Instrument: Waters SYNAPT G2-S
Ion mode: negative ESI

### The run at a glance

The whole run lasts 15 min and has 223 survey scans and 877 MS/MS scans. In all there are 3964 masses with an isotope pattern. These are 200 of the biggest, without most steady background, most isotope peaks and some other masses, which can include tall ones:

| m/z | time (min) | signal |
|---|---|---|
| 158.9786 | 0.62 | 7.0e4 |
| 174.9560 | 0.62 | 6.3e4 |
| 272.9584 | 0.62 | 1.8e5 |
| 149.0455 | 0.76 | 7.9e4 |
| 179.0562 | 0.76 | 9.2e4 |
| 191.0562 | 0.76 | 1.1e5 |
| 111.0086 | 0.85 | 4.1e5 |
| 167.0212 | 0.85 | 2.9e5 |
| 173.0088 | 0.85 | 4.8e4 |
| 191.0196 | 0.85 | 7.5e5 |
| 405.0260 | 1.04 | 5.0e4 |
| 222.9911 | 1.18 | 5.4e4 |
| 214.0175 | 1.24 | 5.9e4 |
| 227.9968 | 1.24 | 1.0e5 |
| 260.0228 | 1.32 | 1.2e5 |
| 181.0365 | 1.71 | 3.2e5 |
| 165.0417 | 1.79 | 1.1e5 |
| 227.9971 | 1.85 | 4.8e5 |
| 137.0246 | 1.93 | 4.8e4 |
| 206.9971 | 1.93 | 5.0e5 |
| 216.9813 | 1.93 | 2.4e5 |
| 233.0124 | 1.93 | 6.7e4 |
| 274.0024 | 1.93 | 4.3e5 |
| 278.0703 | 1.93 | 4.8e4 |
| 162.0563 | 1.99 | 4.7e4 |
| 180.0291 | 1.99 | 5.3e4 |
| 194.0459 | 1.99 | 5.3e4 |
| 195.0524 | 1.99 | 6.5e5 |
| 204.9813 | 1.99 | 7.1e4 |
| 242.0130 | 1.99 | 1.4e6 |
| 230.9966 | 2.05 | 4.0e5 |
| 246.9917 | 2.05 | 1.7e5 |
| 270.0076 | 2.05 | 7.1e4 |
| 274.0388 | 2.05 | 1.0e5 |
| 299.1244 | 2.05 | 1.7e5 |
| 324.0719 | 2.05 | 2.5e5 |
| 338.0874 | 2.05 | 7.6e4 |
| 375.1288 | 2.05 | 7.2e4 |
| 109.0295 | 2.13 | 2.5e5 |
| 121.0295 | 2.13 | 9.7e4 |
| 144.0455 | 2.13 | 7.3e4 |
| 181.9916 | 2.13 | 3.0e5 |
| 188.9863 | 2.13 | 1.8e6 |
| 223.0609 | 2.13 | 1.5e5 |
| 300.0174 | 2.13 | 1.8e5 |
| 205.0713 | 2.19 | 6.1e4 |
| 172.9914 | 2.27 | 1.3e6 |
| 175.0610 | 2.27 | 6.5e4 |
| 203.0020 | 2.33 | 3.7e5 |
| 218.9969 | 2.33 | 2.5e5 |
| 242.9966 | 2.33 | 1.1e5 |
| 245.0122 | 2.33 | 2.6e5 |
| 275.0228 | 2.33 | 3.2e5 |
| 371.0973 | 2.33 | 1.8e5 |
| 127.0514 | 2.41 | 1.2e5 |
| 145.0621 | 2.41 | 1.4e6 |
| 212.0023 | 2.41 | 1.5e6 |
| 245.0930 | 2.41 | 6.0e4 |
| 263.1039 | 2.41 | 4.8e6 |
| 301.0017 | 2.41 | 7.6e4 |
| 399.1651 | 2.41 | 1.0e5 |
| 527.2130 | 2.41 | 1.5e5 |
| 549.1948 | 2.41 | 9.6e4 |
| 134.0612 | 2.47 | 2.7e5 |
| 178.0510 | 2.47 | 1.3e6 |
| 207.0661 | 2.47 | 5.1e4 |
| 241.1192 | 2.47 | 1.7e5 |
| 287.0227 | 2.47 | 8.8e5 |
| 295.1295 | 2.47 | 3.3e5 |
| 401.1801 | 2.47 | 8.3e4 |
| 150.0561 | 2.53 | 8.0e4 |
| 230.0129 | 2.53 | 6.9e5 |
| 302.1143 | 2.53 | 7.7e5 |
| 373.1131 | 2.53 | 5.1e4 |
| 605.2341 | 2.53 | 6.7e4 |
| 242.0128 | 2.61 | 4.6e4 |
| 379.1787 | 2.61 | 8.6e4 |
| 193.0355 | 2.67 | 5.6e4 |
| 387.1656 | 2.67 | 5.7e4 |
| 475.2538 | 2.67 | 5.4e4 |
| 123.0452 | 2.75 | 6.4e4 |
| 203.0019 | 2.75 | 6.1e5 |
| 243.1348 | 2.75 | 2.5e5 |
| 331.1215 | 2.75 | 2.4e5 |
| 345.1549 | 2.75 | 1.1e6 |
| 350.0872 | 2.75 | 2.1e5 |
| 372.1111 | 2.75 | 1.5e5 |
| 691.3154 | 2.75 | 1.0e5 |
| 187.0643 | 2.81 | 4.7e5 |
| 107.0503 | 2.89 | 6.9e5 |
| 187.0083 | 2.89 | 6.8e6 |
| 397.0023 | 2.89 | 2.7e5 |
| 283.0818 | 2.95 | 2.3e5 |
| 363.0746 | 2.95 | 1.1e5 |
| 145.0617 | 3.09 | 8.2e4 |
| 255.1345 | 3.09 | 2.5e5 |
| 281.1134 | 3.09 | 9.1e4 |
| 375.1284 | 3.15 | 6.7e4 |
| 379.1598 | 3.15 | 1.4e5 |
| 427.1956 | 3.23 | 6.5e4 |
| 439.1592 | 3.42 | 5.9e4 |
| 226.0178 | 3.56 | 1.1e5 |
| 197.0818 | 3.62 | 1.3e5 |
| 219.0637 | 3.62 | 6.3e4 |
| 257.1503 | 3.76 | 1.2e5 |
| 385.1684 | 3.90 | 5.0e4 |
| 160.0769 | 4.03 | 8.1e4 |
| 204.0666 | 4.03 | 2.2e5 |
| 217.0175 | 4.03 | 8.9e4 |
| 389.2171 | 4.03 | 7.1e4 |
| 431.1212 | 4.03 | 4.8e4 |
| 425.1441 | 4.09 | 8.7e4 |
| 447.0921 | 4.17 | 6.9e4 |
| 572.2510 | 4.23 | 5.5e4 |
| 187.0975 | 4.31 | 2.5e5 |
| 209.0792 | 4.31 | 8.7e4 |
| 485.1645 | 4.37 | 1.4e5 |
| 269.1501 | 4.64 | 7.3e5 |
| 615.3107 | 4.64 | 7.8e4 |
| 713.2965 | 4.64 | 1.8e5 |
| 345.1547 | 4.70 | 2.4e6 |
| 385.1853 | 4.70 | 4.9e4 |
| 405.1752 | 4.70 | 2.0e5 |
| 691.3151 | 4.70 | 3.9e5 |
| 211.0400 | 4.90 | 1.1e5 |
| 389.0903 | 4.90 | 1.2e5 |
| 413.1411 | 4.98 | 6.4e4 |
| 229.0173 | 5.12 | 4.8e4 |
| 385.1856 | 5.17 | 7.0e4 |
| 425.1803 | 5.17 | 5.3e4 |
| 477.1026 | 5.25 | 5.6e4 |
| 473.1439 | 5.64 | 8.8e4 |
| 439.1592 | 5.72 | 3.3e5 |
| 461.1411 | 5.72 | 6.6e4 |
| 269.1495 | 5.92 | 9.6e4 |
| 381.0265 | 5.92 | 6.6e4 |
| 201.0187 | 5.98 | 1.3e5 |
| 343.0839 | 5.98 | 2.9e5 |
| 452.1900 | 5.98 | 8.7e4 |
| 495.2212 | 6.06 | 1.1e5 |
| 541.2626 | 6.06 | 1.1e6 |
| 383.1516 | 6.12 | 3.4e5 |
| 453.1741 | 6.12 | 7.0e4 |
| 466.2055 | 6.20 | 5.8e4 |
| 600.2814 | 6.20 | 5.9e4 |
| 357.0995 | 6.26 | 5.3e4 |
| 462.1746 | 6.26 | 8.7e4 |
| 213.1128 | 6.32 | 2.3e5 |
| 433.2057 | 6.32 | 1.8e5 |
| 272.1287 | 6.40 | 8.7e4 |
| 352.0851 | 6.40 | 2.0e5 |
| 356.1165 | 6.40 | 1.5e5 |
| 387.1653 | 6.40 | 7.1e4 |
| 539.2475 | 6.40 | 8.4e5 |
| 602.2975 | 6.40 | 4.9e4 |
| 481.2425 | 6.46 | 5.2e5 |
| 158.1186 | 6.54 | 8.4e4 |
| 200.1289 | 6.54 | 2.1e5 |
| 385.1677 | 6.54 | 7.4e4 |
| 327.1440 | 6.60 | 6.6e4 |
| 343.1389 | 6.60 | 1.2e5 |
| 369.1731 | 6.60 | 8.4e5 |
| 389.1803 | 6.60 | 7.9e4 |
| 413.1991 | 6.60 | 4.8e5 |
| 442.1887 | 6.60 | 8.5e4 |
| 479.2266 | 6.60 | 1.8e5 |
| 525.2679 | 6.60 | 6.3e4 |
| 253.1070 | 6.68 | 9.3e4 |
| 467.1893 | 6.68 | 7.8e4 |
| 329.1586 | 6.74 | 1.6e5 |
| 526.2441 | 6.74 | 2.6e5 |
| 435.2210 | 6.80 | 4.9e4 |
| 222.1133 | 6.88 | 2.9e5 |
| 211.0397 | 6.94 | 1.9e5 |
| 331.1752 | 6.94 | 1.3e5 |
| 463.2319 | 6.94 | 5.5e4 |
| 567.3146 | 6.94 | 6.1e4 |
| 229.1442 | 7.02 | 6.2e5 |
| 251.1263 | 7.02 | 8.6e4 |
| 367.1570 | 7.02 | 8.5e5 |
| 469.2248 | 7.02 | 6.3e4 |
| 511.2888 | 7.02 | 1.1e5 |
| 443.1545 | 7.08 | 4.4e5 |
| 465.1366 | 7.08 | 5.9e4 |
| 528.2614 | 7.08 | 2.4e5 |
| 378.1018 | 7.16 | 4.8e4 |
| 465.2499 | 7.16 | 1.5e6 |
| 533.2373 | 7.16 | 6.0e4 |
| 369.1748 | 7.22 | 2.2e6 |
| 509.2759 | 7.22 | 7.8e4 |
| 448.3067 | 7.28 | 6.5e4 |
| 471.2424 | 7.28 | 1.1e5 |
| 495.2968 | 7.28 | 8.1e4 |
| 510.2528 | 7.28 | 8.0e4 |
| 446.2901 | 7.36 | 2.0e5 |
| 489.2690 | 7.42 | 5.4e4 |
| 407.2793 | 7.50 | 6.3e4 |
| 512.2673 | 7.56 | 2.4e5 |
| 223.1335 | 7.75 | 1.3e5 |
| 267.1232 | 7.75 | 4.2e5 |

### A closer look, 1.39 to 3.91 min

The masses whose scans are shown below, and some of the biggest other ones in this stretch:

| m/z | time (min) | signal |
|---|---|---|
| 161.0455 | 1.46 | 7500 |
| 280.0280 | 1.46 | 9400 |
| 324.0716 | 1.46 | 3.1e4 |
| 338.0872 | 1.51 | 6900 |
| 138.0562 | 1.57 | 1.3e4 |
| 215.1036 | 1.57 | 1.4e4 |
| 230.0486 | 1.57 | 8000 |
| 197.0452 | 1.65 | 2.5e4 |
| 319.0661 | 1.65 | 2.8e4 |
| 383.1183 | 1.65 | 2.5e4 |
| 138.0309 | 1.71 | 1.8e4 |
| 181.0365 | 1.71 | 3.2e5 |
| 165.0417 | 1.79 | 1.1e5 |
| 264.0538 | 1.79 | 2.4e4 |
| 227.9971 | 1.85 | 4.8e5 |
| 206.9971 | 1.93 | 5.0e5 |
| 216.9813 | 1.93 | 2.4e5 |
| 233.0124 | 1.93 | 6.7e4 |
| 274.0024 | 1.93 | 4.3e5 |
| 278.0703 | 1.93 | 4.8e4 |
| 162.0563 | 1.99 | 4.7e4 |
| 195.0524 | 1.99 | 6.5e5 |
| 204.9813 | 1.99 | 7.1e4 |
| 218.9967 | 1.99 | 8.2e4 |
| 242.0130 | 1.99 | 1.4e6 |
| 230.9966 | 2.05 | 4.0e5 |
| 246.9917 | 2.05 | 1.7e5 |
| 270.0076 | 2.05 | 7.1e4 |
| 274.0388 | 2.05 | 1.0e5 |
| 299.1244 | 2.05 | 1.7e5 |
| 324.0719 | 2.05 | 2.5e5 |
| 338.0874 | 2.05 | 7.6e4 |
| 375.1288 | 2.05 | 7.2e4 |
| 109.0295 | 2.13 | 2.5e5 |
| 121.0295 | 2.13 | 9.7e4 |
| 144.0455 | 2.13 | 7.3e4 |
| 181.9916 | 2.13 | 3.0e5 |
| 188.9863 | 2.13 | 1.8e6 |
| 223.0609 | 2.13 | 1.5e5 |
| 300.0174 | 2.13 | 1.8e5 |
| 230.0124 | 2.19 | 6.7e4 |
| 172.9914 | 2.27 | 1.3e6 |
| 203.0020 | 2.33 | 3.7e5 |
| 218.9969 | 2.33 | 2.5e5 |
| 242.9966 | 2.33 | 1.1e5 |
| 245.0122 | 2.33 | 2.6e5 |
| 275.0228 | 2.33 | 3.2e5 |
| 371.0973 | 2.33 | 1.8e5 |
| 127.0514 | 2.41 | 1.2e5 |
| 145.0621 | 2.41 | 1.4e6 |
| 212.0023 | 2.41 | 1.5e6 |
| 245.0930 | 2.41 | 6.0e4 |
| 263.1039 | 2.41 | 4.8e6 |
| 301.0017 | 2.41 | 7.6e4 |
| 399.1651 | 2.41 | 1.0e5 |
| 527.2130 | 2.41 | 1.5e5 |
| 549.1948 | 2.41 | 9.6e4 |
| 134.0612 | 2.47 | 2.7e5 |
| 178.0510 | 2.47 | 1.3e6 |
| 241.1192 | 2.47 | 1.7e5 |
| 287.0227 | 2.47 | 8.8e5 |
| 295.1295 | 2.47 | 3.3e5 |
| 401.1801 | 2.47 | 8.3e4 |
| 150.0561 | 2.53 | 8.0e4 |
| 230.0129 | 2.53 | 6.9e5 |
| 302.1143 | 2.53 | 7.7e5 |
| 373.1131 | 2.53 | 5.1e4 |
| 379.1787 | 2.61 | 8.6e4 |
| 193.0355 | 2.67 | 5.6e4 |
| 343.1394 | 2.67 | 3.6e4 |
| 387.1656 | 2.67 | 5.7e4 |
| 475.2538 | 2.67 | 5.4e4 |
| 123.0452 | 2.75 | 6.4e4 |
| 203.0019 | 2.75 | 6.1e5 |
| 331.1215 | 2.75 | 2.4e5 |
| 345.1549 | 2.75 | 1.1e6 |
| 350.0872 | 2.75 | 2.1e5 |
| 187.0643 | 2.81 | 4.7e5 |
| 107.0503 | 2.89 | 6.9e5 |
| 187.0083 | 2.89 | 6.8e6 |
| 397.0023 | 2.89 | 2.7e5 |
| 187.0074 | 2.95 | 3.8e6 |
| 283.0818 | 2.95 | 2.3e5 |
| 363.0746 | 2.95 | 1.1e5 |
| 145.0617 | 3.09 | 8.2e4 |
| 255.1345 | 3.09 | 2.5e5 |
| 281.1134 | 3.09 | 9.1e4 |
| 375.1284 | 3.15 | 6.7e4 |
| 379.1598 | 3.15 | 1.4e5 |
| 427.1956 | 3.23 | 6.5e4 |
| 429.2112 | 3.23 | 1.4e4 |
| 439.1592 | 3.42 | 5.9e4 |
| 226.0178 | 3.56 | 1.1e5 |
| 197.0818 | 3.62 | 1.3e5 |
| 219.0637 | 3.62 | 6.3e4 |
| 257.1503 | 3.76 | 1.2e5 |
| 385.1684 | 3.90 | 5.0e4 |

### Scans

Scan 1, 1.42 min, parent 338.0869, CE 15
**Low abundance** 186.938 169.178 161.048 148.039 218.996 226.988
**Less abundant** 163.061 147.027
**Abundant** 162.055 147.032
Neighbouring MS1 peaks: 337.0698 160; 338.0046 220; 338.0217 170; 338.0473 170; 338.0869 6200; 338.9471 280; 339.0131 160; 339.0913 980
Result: Precursor loses C6H8O6 to 162.055.

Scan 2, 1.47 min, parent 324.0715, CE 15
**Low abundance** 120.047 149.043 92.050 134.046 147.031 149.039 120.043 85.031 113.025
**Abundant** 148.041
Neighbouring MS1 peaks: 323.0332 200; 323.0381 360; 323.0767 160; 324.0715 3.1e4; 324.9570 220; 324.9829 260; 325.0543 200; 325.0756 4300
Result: Ion C14H14NO8-, likely [M-H]- of C14H15NO8; structure open.
Annotated peaks: 148.041 C8H6NO2-; 147.031 C5H7O5-; 134.046 C4H8NO4-; 120.047 C7H6NO-; 92.050 C6H6N-

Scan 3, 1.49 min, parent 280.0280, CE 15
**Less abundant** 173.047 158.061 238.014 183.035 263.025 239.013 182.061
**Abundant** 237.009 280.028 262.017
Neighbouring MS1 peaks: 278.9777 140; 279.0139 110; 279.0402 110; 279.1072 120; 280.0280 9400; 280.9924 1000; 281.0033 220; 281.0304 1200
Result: Formula candidates: C12H10NO5S- 0.73. Assuming C12H10NO5S-: fragment formulas: 262.017 C12H8NO4S-, 182.061 C12H8NO-, 158.061 C10H8NO-. Precursor loses H2O to 262.017.

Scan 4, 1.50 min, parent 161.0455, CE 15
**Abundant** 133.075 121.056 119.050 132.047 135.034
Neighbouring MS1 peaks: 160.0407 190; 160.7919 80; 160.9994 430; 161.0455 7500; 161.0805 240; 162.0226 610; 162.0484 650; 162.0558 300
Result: Best ion formula, uncertain: C6H9O5-. Much of the strong signal is not assigned to this ion.

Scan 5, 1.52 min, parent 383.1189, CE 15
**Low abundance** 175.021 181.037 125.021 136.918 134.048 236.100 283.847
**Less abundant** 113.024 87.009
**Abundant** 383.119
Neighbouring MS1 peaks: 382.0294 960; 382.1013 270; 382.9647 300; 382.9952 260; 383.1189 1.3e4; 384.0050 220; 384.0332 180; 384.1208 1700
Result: Best ion formula, uncertain: C14H23O12-. This scan alone may not settle the call.

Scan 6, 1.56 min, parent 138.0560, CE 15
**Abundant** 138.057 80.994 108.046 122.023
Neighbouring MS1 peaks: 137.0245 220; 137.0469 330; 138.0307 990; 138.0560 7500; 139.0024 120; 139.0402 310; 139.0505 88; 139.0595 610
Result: Ion C7H8NO2-, likely [M-H]- of C7H9NO2; structure open.
Chance of each structure for C7H9NO2 [M-H]-: Verrucarin E, CC(=O)c1c[nH]c(CO)c1: 10%; 2-(Hydroxymethyl)-6-methylpyridin-3-ol, Cc1ccc(O)c(CO)n1: 3%; 2,4,5,6-tetrahydro-1H-cyclopenta[d][1,3]oxazin-7-one, O=C1CCC2=C1NCOC2: 3%; not listed: 84%
Annotated peaks: 138.057 C7H8NO2- precursor; 122.023 C6H4NO2-; 108.046 C6H6NO-

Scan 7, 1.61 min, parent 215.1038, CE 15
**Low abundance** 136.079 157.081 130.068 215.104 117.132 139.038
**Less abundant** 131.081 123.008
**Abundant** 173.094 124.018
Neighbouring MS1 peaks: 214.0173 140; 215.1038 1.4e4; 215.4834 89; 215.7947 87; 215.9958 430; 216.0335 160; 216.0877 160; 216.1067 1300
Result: [M-H]- of C9H16N2O4; best candidate, uncertain: 2,5-Bis(acetylamino)pentanoic acid, CC(=O)NCCCC(NC(C)=O)C(=O)O. Class: Carboxylic acids and derivatives.
Chance of each structure for C9H16N2O4 [M-H]-: 2,5-Bis(acetylamino)pentanoic acid, CC(=O)NCCCC(NC(C)=O)C(=O)O: 69%; not listed: 31%
Annotated peaks: 215.104 C9H15N2O4- precursor; 173.094 C7H13N2O3-

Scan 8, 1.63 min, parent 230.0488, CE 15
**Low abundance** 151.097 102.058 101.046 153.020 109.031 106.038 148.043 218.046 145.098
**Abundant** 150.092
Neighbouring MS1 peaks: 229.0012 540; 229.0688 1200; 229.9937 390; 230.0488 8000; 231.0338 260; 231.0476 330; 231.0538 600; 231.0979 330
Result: Ion C9H12NO4S-, likely [M-H]- of C9H13NO4S; structure open. Class: Organic sulfuric acids and derivatives. This scan alone may not settle the call.
Chance of each structure for C9H13NO4S [M-H]-: CN(C)Cc1cccc(OS(=O)(=O)O)c1 (in silico): 10%; not listed: 90%
Annotated peaks: 153.020 C7H5O4-; 150.092 C9H12NO-; 148.043 C5H10NO2S-; 109.031 C6H5O2-

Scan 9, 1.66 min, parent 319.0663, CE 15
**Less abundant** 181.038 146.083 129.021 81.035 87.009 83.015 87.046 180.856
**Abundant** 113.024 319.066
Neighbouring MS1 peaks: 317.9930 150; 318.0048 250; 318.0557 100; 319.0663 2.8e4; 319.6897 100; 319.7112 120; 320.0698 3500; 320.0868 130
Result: Best ion formula, uncertain: C12H15O10-.

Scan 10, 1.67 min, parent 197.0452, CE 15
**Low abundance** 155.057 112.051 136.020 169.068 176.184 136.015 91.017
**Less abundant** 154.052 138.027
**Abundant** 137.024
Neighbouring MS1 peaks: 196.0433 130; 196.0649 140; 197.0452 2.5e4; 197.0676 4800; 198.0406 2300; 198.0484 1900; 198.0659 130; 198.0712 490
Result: Ion formula C9H9O5-; adduct and structure open. This scan alone may not settle the call.
Annotated peaks: 137.024 C7H5O3-

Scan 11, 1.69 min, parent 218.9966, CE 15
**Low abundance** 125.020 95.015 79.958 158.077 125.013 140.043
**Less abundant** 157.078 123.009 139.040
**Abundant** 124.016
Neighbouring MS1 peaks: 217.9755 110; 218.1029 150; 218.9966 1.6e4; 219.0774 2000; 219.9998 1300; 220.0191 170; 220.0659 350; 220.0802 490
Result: Ion C7H7O6S-, likely [M-H]- of C7H8O6S; structure open. Class: Organic sulfuric acids and derivatives. This scan alone may not settle the call.
Annotated peaks: 139.040 C7H7O3-; 95.015 C5H3O2-

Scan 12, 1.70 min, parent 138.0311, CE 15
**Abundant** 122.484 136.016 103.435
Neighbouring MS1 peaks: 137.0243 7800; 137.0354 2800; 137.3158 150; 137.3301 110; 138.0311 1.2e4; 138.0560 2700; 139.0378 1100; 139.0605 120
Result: Best ion formula, uncertain: C5H4N3O2-. This scan alone may not settle the call.

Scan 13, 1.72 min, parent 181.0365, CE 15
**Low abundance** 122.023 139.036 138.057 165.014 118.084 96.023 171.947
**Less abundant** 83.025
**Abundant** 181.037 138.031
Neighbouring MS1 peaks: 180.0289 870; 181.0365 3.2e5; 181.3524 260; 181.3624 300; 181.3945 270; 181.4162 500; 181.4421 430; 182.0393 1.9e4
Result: Ion formula C6H5N4O3-; adduct and structure open. Class: Imidazopyrimidines.
Annotated peaks: 181.037 C6H5N4O3- precursor; 138.031 C5H4N3O2-; 83.025 C3H3N2O-

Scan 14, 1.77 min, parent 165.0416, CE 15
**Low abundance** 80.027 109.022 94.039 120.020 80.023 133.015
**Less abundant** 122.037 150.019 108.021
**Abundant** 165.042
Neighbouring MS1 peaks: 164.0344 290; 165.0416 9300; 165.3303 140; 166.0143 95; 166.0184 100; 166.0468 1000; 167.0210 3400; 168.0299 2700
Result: Ion formula C6H5N4O2-; adduct and structure open.
Annotated peaks: 165.042 C6H5N4O2- precursor; 122.037 C5H4N3O-; 108.021 C4H2N3O-

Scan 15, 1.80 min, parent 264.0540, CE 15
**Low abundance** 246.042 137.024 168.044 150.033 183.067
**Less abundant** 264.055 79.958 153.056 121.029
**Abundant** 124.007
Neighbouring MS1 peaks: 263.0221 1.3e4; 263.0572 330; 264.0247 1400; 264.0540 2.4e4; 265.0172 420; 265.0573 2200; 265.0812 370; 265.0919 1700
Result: Best ion formula, uncertain: C9H14NO6S-.
Annotated peaks: 264.055 C9H14NO6S- precursor; 246.042 C9H12NO5S-; 183.067 C9H11O4-; 153.056 C8H9O3-; 137.024 C7H5O3-; 124.007 C2H6NO3S-; 121.029 C7H5O2-

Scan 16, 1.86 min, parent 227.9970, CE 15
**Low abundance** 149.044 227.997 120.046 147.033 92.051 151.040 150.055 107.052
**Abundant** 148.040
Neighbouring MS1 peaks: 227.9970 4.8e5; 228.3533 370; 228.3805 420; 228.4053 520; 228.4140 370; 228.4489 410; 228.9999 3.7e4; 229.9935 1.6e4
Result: Ion C8H6NO5S-, likely [M-H]- of C8H7NO5S; structure open.
Chance of each structure for C8H7NO5S [M-H]-: (2-oxo-1,3-dihydroindol-5-yl) hydrogen sulfate, O=C1Cc2cc(OS(=O)(=O)O)ccc2N1: 22%; (5-hydroxy-1H-indol-6-yl) hydrogen sulfate, O=S(=O)(O)Oc1cc2[nH]ccc2cc1O: 7%; O=C1Cc2ccc(OS(=O)(=O)O)cc2N1 (in silico): 4%; not listed: 67%
Annotated peaks: 227.997 C8H6NO5S- precursor; 148.040 C8H6NO2-; 120.046 C7H6NO-

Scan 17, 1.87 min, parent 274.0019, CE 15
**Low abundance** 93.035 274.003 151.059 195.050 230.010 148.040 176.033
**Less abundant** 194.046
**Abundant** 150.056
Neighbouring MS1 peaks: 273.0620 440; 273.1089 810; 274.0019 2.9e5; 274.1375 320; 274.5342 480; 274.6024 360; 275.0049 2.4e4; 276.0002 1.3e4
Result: Appears at about the same time as scan 16, and the two masses fit one molecule, C8H7NO5S, as [M-H]- there and [M+HCOO]- here. From this scan alone: Neutral formula C9H9NO7S ([M-H]-); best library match 4-Hydroxyhippuric acid sulfate, SMILES OS(=O)(=O)Oc1cccc(C(=O)NCC(=O)O)c1. Belongs to Organic acids and derivatives > Carboxylic acids and derivatives.
Annotated peaks: 274.003 C9H8NO7S- precursor; 194.046 C9H8NO4- (piece *Oc1cccc(C(=O)NCC(=O)O)c1); 150.056 C8H8NO2-; 148.040 C8H6NO2-; 93.035 C6H5O-

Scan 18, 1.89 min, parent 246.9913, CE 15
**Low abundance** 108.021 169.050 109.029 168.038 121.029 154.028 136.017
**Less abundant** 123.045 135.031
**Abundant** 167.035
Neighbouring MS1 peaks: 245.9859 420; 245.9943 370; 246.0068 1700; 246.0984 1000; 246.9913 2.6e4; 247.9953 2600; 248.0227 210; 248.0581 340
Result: Ion C8H7O7S-, likely [M-H]- of C8H8O7S; structure open. Class: Organic sulfuric acids and derivatives.
Chance of each structure for C8H8O7S [M-H]-: 2-[4-hydroxy-3-(sulfooxy)phenyl]acetic acid, O=C(O)Cc1ccc(O)c(OS(=O)(=O)O)c1: 18%; not listed: 82%
Annotated peaks: 167.035 C8H7O4-; 123.045 C7H7O2-; 121.029 C7H5O2-; 109.029 C6H5O2-

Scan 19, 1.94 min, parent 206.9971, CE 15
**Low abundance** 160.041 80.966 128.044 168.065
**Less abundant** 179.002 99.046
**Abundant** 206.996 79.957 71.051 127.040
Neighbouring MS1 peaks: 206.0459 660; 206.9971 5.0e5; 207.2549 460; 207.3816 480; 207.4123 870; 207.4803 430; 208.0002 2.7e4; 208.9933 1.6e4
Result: Ion C6H7O6S-, likely [M-H]- of C6H8O6S; structure open.
Chance of each structure for C6H8O6S [M-H]-: furaneol sulfate, CC1=C(OS(=O)(=O)O)C(=O)C(C)O1: 34%; 4.5-Dimethyl-3-hydroxy-2,5-dihydrofuran-2-one sulfate, CC1=C(OS(=O)(=O)O)C(=O)OC1C: 5%; not listed: 61%
Annotated peaks: 206.996 C6H7O6S- precursor; 179.002 C5H7O5S-; 127.040 C6H7O3-; 99.046 C5H7O2-; 80.966 HO3S-; 71.051 C4H7O-

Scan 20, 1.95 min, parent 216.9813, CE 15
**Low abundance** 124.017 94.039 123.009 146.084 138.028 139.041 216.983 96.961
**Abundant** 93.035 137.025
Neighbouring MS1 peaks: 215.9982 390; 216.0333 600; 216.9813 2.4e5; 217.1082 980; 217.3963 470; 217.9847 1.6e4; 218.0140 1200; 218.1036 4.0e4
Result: Best ion formula, uncertain: C7H5O6S-.
Chance of each structure for C7H6O6S [M-H]-: 4-Hydroxybenzoic acid sulfate, O=C(O)c1ccc(OS(=O)(=O)O)cc1: 11%; 3-Hydroxybenzoic acid sulfate, O=C(O)c1cccc(OS(=O)(=O)O)c1: 10%; not listed: 79%
Annotated peaks: 216.983 C7H5O6S- precursor; 137.025 C7H5O3-; 93.035 C6H5O-

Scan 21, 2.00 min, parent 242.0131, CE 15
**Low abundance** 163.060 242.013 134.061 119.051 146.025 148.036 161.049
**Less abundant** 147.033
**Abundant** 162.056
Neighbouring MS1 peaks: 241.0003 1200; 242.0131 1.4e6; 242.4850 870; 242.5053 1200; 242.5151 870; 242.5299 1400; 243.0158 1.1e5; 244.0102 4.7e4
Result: Ion C9H8NO5S-, likely [M-H]- of C9H9NO5S; structure open. Class: Organic sulfuric acids and derivatives.
Chance of each structure for C9H9NO5S [M-H]-: CC1C(=O)Nc2ccc(OS(=O)(=O)O)cc21 (in silico): 13%; 1-methyl-5,6-dioxo-2,3-dihydroindole-2-sulfonic acid, CN1C2=CC(=O)C(=O)C=C2CC1S(=O)(=O)O: 7%; not listed: 80%
Annotated peaks: 242.013 C9H8NO5S- precursor; 162.056 C9H8NO2-; 134.061 C8H8NO-; 119.051 C8H7O-

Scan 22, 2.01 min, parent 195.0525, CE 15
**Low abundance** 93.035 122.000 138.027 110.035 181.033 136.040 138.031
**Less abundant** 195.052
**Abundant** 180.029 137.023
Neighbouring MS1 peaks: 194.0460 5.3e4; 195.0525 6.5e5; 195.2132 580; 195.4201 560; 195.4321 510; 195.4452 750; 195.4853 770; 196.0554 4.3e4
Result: Ion C7H7N4O3-, likely [M-H]- of C7H8N4O3; structure open.
Chance of each structure for C7H8N4O3 [M-H]-: 1,7-dimethyluric acid, Cn1c(=O)[nH]c2[nH]c(=O)n(C)c2c1=O: 39%; 6,8-dihydroxy-3,7-dimethylpurin-2-one, Cn1c(=O)[nH]c(=O)c2c1[nH]c(=O)n2C: 7%; 3-hydroxy-1,8-dimethyl-7H-purine-2,6-dione, Cc1nc2c([nH]1)c(=O)n(C)c(=O)n2O: 5%; 1,9-dimethyluric acid, Cn1c(=O)[nH]c2c([nH]c(=O)n2C)c1=O: 3%; not listed: 46%
Annotated peaks: 195.052 C7H7N4O3- precursor; 122.000 C4N3O2-

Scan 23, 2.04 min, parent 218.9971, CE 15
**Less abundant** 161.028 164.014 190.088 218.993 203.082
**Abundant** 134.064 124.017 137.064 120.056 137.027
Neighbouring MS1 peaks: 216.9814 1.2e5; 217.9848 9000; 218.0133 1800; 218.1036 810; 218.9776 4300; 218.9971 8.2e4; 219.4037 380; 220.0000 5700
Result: Best ion formula, uncertain: C7H7O6S-. This scan alone may not settle the call. Much of the strong signal is not assigned to this ion.

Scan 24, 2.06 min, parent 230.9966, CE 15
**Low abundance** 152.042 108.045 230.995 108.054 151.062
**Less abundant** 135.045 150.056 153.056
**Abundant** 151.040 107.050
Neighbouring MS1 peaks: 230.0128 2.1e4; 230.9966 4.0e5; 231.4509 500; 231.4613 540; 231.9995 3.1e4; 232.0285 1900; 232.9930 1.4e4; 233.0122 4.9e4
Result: Ion C8H7O6S-, likely [M-H]- of C8H8O6S; structure open. Class: Organic sulfuric acids and derivatives.
Annotated peaks: 230.995 C8H7O6S- precursor; 151.040 C8H7O3-; 135.045 C8H7O2-; 107.050 C7H7O-

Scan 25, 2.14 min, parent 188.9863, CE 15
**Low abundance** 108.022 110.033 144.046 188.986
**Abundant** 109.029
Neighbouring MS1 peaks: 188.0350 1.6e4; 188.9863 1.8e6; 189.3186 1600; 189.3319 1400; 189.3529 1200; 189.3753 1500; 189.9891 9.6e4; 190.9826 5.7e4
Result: Ion C6H5O5S-, likely [M-H]- of C6H6O5S; structure open.
Chance of each structure for C6H6O5S [M-H]-: Quinol sulfate, O=S(=O)(O)Oc1ccc(O)cc1: 19%; Dobesilic acid, O=S(=O)(O)c1cc(O)ccc1O: 9%; resorcinol sulfate, O=S(=O)(O)Oc1cccc(O)c1: 6%; not listed: 66%
Annotated peaks: 188.986 C6H5O5S- precursor; 109.029 C6H5O2-

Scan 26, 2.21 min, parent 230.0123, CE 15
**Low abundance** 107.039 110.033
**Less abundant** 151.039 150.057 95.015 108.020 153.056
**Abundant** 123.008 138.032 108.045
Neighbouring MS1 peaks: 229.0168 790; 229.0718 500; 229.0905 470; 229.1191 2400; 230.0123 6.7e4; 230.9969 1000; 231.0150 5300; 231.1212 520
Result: Ion C8H8NO5S-, likely [M-H]- of C8H9NO5S; structure open.
Chance of each structure for C8H9NO5S [M-H]-: Paracetamol sulfate, CC(=O)Nc1ccc(OS(=O)(=O)O)cc1: 10%; (3-acetyl-2-aminophenyl) hydrogen sulfate, CC(=O)c1cccc(OS(=O)(=O)O)c1N: 8%; not listed: 82%
Annotated peaks: 151.039 C8H7O3-; 150.057 C8H8NO2-; 108.045 C6H6NO-; 95.015 C5H3O2-

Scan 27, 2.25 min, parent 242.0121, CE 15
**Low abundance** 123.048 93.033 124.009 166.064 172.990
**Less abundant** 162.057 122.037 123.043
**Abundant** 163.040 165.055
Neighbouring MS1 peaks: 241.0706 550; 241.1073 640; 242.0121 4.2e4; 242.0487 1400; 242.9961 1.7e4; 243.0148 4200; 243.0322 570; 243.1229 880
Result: Ion C9H8NO5S-, likely [M-H]- of C9H9NO5S; structure open. This scan alone may not settle the call.
Chance of each structure for C9H9NO5S [M-H]-: (6-methoxy-1H-indol-5-yl) hydrogen sulfate, COc1cc2[nH]ccc2cc1OS(=O)(=O)O: 19%; not listed: 81%
Annotated peaks: 163.040 C9H7O3-; 162.057 C9H8NO2-; 93.033 C6H5O-

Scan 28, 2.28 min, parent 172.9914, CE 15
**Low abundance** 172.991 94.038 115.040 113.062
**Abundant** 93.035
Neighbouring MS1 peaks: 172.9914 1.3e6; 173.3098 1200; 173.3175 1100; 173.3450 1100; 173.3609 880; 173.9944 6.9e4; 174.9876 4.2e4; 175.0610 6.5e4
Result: C6H6O4S, seen as [M-H]-; assigned to Phenylsulfate, O=S(=O)(O)Oc1ccccc1. Class: Organic sulfuric acids and derivatives.
Chance of each structure for C6H6O4S [M-H]-: Phenylsulfate, O=S(=O)(O)Oc1ccccc1: 93%; not listed: 7%
Annotated peaks: 172.991 C6H5O4S- precursor; 93.035 C6H5O- (piece *Oc1ccccc1)

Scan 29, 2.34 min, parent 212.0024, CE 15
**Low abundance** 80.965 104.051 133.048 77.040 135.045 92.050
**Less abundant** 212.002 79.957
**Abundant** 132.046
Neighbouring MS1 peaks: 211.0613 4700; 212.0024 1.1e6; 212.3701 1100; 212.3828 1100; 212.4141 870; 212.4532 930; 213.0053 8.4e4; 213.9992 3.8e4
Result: Level 2: Indoxyl sulfate | C8H7NO4S | [M-H]- | O=S(=O)(O)Oc1c[nH]c2ccccc12. Belongs to Organic acids and derivatives > Organic sulfuric acids and derivatives.
Annotated peaks: 212.002 C8H6NO4S- precursor; 132.046 C8H6NO- (piece *Oc1c[nH]c2ccccc12); 104.051 C7H6N-; 80.965 HO3S-; 77.040 C6H5-

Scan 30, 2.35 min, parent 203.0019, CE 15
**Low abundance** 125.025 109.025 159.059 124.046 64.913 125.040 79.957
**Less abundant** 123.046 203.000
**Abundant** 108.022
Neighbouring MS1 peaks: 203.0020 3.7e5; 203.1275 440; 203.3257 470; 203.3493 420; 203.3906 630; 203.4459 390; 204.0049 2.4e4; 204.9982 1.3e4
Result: Ion C7H7O5S-, likely [M-H]- of C7H8O5S; structure open. Class: Organic sulfuric acids and derivatives.
Chance of each structure for C7H8O5S [M-H]-: 2-Methoxyphenol sulfate, COc1ccccc1OS(=O)(=O)O: 12%; 3-Methoxyphenol sulfate, COc1cccc(OS(=O)(=O)O)c1: 3%; not listed: 85%
Annotated peaks: 203.000 C7H7O5S- precursor; 125.025 C6H5O3-; 123.046 C7H7O2-

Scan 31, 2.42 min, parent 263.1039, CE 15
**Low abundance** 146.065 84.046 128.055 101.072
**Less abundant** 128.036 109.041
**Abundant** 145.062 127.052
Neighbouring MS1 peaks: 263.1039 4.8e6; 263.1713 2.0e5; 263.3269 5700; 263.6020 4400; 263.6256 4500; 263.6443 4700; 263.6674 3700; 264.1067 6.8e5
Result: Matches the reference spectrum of Phenylacetylglutamine. Formula C13H16N2O4, ion [M-H]-, structure N=C(O)CCC(N=C(O)Cc1ccccc1)C(=O)O. Belongs to Carboxylic acids and derivatives.
Annotated peaks: 145.062 C5H9N2O3-; 128.036 C5H6NO3- (piece *C(CCC(=N)O)C(=O)O); 127.052 C5H7N2O2-; 109.041 C5H5N2O-; 101.072 C4H9N2O-; 84.046 C4H6NO-

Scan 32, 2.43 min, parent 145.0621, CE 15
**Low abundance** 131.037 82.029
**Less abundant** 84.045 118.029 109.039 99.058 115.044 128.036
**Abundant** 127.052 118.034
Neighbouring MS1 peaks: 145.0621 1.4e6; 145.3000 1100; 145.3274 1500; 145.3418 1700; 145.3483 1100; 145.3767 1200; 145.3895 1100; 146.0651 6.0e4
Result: Comes out with scan 31, which has this ion among its fragments, so it may be a piece formed before the scan. Without that clue: Ion formula C5H9N2O3-; adduct and structure open.
Annotated peaks: 128.036 C5H6NO3-; 127.052 C5H7N2O2-; 99.058 C4H7N2O-; 84.045 C4H6NO-; 82.029 C4H4NO-

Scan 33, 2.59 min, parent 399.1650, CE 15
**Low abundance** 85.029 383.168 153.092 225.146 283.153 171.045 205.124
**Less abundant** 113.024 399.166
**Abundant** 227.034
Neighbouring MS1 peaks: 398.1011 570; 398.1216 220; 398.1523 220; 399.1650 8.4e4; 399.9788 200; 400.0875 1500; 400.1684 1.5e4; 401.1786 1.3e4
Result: No annotation.

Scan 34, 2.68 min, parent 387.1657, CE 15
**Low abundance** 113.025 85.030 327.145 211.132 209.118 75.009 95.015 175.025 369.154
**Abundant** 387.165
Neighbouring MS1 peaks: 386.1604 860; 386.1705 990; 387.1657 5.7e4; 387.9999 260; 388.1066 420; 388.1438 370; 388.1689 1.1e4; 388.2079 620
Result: Ion formula C18H27O9-; adduct and structure open.
Annotated peaks: 387.165 C18H27O9- precursor; 369.154 C18H25O8-; 327.145 C16H23O7-; 209.118 C12H17O3-; 175.025 C6H7O6-; 113.025 C5H5O3-; 95.015 C5H3O2-; 85.030 C4H5O2-; 75.009 C2H3O3-

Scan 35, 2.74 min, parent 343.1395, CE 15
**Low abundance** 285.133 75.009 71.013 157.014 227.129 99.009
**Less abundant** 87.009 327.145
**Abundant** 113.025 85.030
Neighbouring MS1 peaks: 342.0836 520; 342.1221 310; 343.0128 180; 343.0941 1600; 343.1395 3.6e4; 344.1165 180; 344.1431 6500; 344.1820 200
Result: Ion C16H23O8-, likely [M-H]- of C16H24O8; structure open.
Annotated peaks: 285.133 C14H21O6-; 227.129 C12H19O4-; 157.014 C6H5O5-; 113.025 C5H5O3-; 99.009 C4H3O3-; 87.009 C3H3O3-; 85.030 C4H5O2-; 75.009 C2H3O3-; 71.013 C3H3O2-

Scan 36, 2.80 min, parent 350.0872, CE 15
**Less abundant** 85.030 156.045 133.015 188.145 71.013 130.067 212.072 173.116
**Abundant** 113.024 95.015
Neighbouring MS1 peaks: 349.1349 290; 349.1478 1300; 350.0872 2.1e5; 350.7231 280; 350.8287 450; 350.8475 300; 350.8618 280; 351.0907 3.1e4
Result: Ion C16H16NO8-, likely [M-H]- of C16H17NO8; structure open.
Chance of each structure for C16H17NO8 [M-H]-: Cc1cc(=O)c2ccccc2n1OC1OC(C(=O)O)C(O)C(O)C1O: 6%; Indolylacetylglucuronide, O=C(Cc1c[nH]c2ccccc12)OC1OC(C(=O)O)C(O)C(O)C1O: 5%; O=C(O)C1OC(OC2C(=NO)C=Cc3ccccc32)C(O)C(O)C1O: 4%; not listed: 85%
Annotated peaks: 212.072 C13H10NO2-; 156.045 C10H6NO-; 133.015 C4H5O5-; 130.067 C9H8N-; 113.024 C5H5O3-; 95.015 C5H3O2-; 85.030 C4H5O2-; 71.013 C3H3O2-

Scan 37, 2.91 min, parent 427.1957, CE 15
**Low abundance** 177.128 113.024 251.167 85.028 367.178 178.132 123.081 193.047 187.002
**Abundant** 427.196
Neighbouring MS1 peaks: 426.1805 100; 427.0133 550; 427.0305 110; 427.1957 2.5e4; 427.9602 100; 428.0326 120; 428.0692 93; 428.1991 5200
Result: Best ion formula, uncertain: C21H31O9-. This scan alone may not settle the call.
Annotated peaks: 427.196 C21H31O9- precursor; 367.178 C19H27O7-; 251.167 C15H23O3-; 177.128 C12H17O-; 123.081 C8H11O-; 113.024 C5H5O3-; 85.028 C4H5O2-

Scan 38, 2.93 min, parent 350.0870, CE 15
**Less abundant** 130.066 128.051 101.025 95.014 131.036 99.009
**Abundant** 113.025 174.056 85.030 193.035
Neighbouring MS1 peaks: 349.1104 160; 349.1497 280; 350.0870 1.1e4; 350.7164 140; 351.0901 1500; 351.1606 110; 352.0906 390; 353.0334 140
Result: Ion C16H16NO8-, likely [M-H]- of C16H17NO8; structure open.
Chance of each structure for C16H17NO8 [M-H]-: Indolylacetylglucuronide, O=C(Cc1c[nH]c2ccccc12)OC1OC(C(=O)O)C(O)C(O)C1O: 14%; not listed: 86%
Annotated peaks: 193.035 C6H9O7-; 174.056 C10H8NO2-; 131.036 C5H7O4-; 130.066 C9H8N-; 128.051 C9H6N-; 113.025 C5H5O3-; 101.025 C4H5O3-; 99.009 C4H3O3-; 95.014 C5H3O2-; 85.030 C4H5O2-

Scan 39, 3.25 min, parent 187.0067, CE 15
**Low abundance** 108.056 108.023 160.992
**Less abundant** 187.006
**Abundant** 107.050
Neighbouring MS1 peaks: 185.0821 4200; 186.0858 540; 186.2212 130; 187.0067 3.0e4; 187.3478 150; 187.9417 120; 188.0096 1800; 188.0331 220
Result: Likely p-Cresol sulfate, Cc1ccc(OS(=O)(=O)O)cc1 (C7H8O4S, [M-H]-). Class: Organic sulfuric acids and derivatives.
Chance of each structure for C7H8O4S [M-H]-: p-Cresol sulfate, Cc1ccc(OS(=O)(=O)O)cc1: 83%; not listed: 17%
Annotated peaks: 187.006 C7H7O4S- precursor; 107.050 C7H7O- (piece *Oc1ccc(C)cc1)

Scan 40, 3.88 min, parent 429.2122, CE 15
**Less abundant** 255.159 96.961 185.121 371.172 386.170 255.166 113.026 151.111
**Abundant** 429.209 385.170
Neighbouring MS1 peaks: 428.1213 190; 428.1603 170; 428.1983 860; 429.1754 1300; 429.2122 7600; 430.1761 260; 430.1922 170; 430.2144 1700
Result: No annotation.

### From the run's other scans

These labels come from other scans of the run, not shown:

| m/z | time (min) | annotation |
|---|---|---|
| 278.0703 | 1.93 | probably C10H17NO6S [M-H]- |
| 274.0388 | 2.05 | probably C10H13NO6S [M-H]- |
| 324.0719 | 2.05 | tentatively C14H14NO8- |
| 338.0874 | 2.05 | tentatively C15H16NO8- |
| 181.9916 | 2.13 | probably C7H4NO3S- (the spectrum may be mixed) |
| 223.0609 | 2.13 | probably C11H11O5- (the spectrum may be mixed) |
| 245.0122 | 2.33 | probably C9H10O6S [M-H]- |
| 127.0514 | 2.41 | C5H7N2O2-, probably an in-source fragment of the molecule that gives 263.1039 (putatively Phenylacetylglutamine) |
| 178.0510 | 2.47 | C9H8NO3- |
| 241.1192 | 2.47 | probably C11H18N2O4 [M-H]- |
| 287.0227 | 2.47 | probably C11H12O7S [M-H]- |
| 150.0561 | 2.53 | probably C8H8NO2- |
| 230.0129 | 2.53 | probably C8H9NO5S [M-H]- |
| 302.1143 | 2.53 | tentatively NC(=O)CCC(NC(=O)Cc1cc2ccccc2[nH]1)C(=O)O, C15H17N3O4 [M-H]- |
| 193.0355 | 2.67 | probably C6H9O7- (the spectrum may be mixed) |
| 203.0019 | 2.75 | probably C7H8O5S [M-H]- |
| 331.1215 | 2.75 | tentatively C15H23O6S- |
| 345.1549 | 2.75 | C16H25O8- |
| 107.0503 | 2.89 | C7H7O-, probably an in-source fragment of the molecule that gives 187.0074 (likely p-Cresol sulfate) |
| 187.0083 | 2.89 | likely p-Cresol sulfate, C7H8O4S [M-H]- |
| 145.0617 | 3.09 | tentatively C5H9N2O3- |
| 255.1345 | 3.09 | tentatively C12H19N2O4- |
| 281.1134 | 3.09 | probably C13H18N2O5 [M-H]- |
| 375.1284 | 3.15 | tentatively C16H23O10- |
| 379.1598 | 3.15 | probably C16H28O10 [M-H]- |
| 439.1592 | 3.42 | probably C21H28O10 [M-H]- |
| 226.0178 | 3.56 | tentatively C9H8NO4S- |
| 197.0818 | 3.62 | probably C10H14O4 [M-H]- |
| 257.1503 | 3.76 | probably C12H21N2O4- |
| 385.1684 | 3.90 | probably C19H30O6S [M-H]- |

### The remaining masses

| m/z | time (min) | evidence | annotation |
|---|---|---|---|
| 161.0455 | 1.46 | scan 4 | tentatively C6H9O5- (the spectrum may be mixed) |
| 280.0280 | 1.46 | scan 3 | unassigned |
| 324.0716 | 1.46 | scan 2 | probably C14H15NO8 [M-H]- |
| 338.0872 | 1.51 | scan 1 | unassigned |
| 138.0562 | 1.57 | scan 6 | probably C7H9NO2 [M-H]- |
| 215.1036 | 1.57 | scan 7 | tentatively 2,5-Bis(acetylamino)pentanoic acid, C9H16N2O4 [M-H]- |
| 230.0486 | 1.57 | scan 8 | probably C9H13NO4S [M-H]- |
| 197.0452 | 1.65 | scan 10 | probably C9H9O5- |
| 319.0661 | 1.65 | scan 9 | tentatively C12H15O10- |
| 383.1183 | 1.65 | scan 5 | tentatively C14H23O12- |
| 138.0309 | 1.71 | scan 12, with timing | C5H4N3O2-, probably an in-source fragment of the molecule that gives 181.0365 (C6H5N4O3-) |
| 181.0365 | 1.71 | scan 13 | C6H5N4O3- |
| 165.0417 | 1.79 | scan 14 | C6H5N4O2- |
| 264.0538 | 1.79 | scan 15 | tentatively C9H14NO6S- |
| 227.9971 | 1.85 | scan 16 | probably C8H7NO5S [M-H]- |
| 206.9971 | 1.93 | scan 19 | probably C6H8O6S [M-H]- |
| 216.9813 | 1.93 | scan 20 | tentatively C7H5O6S- |
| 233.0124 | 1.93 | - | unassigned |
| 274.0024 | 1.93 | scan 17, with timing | putatively 4-Hydroxyhippuric acid sulfate, C9H9NO7S [M-H]-, though it may just be [M+HCOO]- of the molecule that gives 227.9971 (C8H7NO5S) |
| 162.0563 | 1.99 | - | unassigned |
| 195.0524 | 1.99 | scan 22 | probably C7H8N4O3 [M-H]- |
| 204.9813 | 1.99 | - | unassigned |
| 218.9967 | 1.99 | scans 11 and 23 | probably C7H8O6S [M-H]- |
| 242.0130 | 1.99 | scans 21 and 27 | probably C9H9NO5S [M-H]- |
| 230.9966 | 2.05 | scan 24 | probably C8H8O6S [M-H]- |
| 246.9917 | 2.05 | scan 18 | probably C8H8O7S [M-H]- |
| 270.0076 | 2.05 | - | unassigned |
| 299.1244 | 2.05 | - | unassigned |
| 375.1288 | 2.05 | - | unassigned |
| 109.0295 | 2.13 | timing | probably an in-source fragment of the molecule that gives 188.9863 (C6H6O5S) |
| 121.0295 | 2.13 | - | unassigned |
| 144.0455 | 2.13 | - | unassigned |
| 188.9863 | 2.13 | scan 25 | probably C6H6O5S [M-H]- |
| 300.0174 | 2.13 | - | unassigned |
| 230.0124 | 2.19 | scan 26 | probably C8H9NO5S [M-H]- |
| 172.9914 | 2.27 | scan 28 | Phenylsulfate, C6H6O4S [M-H]- |
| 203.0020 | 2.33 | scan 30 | probably C7H8O5S [M-H]- |
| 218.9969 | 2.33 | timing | probably [M+HCOO]- of the molecule that gives 172.9914 (Phenylsulfate) |
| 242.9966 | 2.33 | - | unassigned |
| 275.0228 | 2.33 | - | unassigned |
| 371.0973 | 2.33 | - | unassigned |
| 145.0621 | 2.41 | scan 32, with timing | C5H9N2O3-, probably an in-source fragment of the molecule that gives 263.1039 (putatively Phenylacetylglutamine) |
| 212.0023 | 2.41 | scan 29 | putatively Indoxyl sulfate, C8H7NO4S [M-H]- |
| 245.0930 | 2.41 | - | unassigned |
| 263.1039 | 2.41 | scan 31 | putatively Phenylacetylglutamine, C13H16N2O4 [M-H]- |
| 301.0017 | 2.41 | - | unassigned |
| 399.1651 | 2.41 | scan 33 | unassigned |
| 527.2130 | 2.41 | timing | probably [2M-H]- of the molecule that gives 263.1039 (putatively Phenylacetylglutamine) |
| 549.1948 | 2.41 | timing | probably [2M+Na-2H]- of the molecule that gives 263.1039 (putatively Phenylacetylglutamine) |
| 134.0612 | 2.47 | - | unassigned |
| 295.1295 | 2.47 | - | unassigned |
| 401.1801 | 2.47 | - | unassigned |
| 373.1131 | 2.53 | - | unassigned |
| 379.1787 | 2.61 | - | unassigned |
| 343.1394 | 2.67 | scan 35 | probably C16H24O8 [M-H]- |
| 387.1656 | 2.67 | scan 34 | C18H27O9- |
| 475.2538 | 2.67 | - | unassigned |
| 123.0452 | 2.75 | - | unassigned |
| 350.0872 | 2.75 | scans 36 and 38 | probably C16H17NO8 [M-H]- |
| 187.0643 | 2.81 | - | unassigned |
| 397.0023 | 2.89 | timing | probably [2M+Na-2H]- of the molecule that gives 187.0074 (likely p-Cresol sulfate) |
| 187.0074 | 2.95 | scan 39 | likely p-Cresol sulfate, C7H8O4S [M-H]- |
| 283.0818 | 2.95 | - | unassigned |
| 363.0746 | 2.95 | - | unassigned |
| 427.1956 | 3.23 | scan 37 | tentatively C21H31O9- |
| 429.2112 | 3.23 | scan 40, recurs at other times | unassigned (perhaps background, or a peak's tail) |
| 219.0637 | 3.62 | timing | probably [M+Na-2H]- of the molecule that gives 197.0818 (C10H14O4) |

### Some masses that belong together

- At 2.13 min, 2 masses probably come from one molecule, C6H6O5S: 188.9863 [M-H]- and 109.0295 fragment.
- At 2.27 min, 2 masses probably come from one molecule, Phenylsulfate (C6H6O4S): 172.9914 [M-H]- and 218.9969 [M+HCOO]-.
- At 2.41 min, 5 masses probably come from one molecule, putatively Phenylacetylglutamine (C13H16N2O4): 263.1039 [M-H]-, 527.2130 [2M-H]-, 549.1948 [2M+Na-2H]-, 127.0514 fragment and 145.0621 fragment.
- At 2.95 min, 3 masses probably come from one molecule, likely p-Cresol sulfate (C7H8O4S): 187.0074 [M-H]-, 397.0023 [2M+Na-2H]- and 107.0503 fragment.
- At 3.62 min, 2 masses probably come from one molecule, C10H14O4: 197.0818 [M-H]- and 219.0637 [M+Na-2H]-.